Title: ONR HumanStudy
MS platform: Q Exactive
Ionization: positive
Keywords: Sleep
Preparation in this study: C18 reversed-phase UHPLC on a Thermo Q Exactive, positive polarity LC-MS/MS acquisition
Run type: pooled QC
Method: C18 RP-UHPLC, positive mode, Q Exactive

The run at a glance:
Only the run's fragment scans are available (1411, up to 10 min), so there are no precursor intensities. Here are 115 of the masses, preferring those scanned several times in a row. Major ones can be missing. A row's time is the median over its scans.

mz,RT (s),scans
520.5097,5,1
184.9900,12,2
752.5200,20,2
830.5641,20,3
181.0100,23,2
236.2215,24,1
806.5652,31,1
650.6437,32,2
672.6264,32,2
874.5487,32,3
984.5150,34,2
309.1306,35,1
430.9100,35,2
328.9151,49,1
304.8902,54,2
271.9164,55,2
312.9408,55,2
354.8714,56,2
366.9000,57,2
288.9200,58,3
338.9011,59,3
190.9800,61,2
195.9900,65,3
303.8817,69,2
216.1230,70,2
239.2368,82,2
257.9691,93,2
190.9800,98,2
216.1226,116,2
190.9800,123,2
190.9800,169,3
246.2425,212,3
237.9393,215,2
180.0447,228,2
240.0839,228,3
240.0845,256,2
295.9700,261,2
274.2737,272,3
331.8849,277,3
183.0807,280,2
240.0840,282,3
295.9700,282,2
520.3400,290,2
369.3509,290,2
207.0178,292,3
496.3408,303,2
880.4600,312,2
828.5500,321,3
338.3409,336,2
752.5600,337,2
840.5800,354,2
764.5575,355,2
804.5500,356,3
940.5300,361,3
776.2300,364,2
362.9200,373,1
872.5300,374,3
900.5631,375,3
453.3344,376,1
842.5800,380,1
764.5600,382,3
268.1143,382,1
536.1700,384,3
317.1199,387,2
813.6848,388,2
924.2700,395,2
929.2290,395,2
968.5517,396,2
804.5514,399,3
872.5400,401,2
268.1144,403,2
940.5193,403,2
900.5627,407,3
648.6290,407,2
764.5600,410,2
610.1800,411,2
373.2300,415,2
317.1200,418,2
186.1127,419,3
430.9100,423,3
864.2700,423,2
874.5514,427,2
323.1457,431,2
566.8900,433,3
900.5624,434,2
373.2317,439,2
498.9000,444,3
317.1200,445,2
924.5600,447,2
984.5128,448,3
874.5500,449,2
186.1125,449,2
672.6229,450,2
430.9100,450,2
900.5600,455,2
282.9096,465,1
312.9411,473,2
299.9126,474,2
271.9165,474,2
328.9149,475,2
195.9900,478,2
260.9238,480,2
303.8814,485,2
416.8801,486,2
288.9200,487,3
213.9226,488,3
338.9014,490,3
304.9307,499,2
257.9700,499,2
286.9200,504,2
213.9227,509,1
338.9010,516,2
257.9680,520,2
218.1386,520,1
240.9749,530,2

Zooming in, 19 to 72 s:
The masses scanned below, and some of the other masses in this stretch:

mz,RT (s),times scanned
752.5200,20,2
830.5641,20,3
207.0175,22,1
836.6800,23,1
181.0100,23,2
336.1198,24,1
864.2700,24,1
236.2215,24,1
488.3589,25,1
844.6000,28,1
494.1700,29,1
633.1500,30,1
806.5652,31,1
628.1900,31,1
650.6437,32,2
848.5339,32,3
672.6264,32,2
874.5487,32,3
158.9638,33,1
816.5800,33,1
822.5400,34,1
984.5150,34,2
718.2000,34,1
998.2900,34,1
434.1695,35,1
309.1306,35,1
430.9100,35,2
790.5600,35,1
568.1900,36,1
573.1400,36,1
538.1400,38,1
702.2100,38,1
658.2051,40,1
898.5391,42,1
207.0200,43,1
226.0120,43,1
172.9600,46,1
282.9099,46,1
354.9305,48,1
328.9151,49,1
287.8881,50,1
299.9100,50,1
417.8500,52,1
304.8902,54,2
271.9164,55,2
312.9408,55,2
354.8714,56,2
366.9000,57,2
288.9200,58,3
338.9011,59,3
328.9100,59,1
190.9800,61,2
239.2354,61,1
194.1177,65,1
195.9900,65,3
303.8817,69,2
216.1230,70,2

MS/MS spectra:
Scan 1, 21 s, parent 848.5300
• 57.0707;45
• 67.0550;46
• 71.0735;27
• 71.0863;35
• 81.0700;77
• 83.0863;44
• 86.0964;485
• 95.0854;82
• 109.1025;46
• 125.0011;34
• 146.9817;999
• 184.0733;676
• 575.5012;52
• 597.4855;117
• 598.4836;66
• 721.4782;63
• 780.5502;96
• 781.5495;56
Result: Best ion formula, uncertain: C45H80NNaO10P+. This ion alone may not settle the call. Estimated probability 0.82.
Fragment ions:
  146.9817 C2H5NaO4P+
  109.1025 C8H13+
  95.0854 C7H11+
  86.0964 C5H12N+
  83.0863 C6H11+
  81.0700 C6H9+
  67.0550 C5H7+
  57.0707 C4H9+

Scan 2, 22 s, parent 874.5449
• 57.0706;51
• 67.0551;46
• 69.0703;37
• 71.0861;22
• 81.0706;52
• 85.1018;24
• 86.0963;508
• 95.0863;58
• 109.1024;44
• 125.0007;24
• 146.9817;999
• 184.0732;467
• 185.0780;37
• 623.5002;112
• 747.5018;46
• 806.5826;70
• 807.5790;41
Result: Not annotated.

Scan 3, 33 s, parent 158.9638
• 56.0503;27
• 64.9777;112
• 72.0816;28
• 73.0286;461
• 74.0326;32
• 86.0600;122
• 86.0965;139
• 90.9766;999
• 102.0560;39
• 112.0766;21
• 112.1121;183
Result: Unknown.

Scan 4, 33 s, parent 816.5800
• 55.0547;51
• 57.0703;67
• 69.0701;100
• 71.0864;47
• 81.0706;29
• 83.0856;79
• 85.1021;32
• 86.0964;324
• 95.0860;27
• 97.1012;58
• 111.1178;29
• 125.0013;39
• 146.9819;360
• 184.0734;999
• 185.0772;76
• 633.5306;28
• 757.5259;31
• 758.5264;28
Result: Not annotated.

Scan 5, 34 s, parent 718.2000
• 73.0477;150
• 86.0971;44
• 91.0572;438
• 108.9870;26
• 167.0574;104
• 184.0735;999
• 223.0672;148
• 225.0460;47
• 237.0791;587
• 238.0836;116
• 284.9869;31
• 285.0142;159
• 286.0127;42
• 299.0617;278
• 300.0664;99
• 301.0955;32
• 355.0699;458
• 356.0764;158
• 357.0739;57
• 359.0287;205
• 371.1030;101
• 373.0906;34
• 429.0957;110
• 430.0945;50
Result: Reads as siloxane background ion. This scan alone may not settle the call. Estimated probability 0.73.

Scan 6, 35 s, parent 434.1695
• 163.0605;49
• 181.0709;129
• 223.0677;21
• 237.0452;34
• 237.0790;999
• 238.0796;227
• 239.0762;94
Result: Tentative formulas, best first: C24H24N3O5+, score 0.17.

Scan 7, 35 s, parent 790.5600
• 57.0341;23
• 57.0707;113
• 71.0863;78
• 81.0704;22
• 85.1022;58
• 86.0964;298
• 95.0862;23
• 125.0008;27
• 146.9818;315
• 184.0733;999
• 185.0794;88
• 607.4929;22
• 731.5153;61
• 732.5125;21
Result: Best ion formula, uncertain: C44H82NNaO7P+. Estimated probability 0.56.
Fragment ions:
  146.9818 C2H5NaO4P+
  86.0964 C5H12N+
  85.1022 C6H13+
  71.0863 C5H11+
  57.0707 C4H9+

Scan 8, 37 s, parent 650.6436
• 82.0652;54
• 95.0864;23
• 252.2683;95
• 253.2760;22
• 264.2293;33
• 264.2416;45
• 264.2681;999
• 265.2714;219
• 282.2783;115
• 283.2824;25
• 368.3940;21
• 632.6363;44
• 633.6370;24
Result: Level 3: Cer 18:1;O2/24:0 | C42H83NO3 | [M+H]+.
Fragment ions:
  632.6363 C42H82NO2+ (H2O lost)
  282.2783 C18H36NO+
  264.2681 C18H34N+
  252.2683 C17H34N+
  82.0652 C5H8N+

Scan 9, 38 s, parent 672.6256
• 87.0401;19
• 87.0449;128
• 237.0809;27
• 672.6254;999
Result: Comes out with scan 8, and the two masses fit one molecule, C42H83NO3, as [M+H]+ there and [M+Na]+ here. A weak lead: Cer 42:1;O2, C42H83NO3, [M+Na]+. This ion alone may not settle the call. Estimated probability 0.55.
Fragment ions:
  672.6254 C42H83NNaO3+ precursor
  87.0449 C4H7O2+

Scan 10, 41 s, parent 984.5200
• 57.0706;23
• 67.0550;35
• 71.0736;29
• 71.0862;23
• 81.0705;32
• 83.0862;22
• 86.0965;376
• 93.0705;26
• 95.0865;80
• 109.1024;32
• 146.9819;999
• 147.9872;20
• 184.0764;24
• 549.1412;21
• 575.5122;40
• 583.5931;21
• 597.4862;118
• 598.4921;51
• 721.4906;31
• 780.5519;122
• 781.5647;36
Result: No annotation.

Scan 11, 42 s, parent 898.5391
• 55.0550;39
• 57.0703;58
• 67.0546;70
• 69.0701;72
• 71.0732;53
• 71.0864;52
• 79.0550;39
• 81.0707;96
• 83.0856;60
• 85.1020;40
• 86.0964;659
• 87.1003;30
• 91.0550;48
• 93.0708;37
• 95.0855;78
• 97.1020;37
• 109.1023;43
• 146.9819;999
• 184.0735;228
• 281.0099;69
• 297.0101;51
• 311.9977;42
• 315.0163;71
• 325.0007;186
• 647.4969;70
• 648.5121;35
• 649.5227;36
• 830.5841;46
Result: Unknown.

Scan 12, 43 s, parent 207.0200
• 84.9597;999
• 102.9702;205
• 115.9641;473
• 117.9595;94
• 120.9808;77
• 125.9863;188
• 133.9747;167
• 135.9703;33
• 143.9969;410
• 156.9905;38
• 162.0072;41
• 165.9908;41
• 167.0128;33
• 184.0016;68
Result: Reads as inorganic or metal-containing ion. Estimated probability 0.80.

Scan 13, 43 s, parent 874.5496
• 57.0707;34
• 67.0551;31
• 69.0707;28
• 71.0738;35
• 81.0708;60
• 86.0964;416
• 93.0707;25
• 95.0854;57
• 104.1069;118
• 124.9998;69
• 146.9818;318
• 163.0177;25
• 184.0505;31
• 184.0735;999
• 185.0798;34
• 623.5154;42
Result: Best ion formula, uncertain: C47H82NNaO10P+. This ion alone may not settle the call. Estimated probability 0.54.
Fragment ions:
  146.9818 C2H5NaO4P+
  104.1069 C5H14NO+
  95.0854 C7H11+
  86.0964 C5H12N+
  81.0708 C6H9+

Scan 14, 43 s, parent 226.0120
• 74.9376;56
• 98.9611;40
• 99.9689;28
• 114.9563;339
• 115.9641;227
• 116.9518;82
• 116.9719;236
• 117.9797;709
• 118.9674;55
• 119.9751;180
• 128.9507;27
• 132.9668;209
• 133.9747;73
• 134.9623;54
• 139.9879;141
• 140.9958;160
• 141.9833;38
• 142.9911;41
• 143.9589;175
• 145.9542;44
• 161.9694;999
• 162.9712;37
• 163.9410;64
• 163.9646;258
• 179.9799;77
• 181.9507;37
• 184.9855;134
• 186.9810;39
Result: Reads as inorganic or metal-containing ion. Estimated probability 0.80.

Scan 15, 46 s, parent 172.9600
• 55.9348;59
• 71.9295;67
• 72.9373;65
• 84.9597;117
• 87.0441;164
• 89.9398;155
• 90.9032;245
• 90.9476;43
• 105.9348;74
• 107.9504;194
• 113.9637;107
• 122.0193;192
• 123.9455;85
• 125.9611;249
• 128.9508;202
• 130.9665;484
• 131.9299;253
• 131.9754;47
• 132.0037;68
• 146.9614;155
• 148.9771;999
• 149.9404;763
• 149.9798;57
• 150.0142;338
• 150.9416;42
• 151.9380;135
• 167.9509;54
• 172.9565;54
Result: Reads as inorganic or metal-containing ion. Estimated probability 0.80.

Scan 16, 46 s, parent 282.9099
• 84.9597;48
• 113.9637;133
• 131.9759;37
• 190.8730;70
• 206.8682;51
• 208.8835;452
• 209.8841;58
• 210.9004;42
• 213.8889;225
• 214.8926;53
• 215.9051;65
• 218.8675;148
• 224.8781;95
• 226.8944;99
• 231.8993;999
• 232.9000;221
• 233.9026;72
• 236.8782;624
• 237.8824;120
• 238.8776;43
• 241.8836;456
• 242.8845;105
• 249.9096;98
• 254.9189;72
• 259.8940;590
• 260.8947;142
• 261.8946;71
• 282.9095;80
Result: Reads as inorganic or metal-containing ion. Estimated probability 0.80.

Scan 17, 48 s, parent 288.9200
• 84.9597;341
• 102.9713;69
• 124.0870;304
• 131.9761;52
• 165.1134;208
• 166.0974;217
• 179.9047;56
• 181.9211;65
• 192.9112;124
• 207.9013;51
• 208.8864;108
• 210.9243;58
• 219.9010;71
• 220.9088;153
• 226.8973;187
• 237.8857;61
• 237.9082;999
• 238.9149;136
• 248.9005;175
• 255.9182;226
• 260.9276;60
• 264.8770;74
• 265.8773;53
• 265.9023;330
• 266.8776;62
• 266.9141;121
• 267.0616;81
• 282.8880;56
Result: Reads as inorganic or metal-containing ion. Estimated probability 0.80.

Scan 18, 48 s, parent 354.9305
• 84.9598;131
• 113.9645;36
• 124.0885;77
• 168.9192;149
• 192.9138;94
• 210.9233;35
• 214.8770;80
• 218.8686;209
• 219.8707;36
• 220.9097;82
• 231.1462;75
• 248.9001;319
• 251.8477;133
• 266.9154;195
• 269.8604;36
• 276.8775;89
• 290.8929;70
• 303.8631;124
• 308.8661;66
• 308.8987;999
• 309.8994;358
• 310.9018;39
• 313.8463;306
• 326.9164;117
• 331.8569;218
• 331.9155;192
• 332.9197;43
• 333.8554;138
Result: Reads as inorganic or metal-containing ion. Estimated probability 0.80.

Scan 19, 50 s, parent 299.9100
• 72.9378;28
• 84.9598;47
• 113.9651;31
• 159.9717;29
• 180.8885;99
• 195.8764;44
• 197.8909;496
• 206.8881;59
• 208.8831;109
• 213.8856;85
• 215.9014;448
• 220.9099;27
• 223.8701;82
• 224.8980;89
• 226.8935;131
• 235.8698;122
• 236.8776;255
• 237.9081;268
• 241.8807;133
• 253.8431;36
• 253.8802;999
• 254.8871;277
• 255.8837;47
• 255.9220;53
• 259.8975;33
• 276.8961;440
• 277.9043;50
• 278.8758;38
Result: Reads as inorganic or metal-containing ion. Estimated probability 0.80.

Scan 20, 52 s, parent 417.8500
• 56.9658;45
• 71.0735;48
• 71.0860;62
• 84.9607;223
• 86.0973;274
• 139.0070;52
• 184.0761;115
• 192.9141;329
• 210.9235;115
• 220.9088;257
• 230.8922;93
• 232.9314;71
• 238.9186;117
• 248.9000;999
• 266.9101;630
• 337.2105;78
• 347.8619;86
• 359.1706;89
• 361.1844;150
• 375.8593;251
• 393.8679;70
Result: Reads as inorganic or metal-containing ion. Estimated probability 0.80.

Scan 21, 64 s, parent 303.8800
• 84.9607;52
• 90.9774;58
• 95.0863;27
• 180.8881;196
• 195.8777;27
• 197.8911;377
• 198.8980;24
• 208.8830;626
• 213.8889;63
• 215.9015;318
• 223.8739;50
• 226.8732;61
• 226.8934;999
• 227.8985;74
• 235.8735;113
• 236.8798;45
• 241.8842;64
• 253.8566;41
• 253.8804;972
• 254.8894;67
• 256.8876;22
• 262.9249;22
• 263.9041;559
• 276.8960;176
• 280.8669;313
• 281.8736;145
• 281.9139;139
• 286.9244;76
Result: Reads as inorganic or metal-containing ion. Estimated probability 0.80.

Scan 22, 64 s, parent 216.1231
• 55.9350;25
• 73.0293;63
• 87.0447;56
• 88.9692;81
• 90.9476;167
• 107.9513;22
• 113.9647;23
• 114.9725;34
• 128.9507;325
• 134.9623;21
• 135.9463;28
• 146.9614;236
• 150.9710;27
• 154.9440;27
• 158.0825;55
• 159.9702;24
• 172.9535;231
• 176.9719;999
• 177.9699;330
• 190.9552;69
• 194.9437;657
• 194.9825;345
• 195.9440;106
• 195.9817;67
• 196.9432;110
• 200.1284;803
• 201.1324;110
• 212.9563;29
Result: Best ion formula, uncertain: C10H18NO4+. Some main peaks are unassigned, so the spectrum may be mixed.

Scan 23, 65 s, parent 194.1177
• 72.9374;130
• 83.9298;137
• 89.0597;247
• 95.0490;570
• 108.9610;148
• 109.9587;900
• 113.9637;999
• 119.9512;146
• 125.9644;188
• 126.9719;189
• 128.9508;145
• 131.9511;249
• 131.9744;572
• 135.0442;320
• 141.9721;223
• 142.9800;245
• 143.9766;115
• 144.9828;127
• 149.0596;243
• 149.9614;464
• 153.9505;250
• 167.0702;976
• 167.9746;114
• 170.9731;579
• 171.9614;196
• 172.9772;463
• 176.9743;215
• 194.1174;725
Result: C11H16NO2+; most likely C11H15NO2 as [M+H]+. No structure assigned. Some main peaks are unassigned, so the spectrum may be mixed.

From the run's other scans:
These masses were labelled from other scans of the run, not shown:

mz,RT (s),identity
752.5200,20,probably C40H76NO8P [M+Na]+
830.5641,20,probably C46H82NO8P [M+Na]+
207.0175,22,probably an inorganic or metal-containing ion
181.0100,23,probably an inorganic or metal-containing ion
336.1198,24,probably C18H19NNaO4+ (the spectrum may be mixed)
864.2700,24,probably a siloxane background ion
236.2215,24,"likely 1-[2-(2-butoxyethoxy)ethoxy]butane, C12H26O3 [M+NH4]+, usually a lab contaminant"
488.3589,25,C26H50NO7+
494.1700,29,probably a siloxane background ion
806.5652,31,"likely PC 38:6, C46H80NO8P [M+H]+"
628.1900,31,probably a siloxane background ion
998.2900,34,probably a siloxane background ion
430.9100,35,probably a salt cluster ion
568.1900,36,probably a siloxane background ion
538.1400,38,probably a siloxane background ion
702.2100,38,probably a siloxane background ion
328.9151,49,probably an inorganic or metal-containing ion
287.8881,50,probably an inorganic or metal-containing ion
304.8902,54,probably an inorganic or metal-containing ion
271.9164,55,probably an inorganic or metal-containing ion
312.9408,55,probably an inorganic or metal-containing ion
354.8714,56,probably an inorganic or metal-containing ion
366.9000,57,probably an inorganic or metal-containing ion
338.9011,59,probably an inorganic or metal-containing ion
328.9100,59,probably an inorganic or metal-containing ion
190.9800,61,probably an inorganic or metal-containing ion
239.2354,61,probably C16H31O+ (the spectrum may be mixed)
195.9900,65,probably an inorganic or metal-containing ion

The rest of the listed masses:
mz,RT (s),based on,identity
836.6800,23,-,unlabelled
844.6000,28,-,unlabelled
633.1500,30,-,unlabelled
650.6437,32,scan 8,"Cer 18:1;O2/24:0, C42H83NO3 [M+H]+"
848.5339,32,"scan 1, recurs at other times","tentatively C45H80NNaO10P+ (perhaps background, or a peak's tail)"
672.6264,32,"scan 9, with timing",probably [M+Na]+ of the molecule that gives 650.6437 (Cer 18:1;O2/24:0)
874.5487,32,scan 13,tentatively C47H82NNaO10P+
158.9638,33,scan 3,unlabelled
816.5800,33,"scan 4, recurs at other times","unlabelled (perhaps background, or a peak's tail)"
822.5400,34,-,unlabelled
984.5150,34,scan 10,unlabelled
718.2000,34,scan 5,probably a siloxane background ion
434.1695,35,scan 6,unlabelled
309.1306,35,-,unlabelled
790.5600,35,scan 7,tentatively C44H82NNaO7P+
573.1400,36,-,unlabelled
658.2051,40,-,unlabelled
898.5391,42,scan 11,unlabelled
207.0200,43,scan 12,probably an inorganic or metal-containing ion
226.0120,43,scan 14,probably an inorganic or metal-containing ion
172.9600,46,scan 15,probably an inorganic or metal-containing ion
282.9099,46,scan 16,probably an inorganic or metal-containing ion
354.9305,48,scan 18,probably an inorganic or metal-containing ion
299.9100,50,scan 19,probably an inorganic or metal-containing ion
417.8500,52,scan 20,probably an inorganic or metal-containing ion
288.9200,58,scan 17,probably an inorganic or metal-containing ion
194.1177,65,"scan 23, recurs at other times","probably C11H15NO2 [M+H]+ (the spectrum may be mixed) (perhaps background, or a peak's tail)"
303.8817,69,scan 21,probably an inorganic or metal-containing ion
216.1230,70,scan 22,tentatively C10H18NO4+ (the spectrum may be mixed)

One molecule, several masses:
- At 32 s, 2 masses probably come from one molecule, Cer 18:1;O2/24:0 (C42H83NO3): 650.6437 [M+H]+ and 672.6264 [M+Na]+.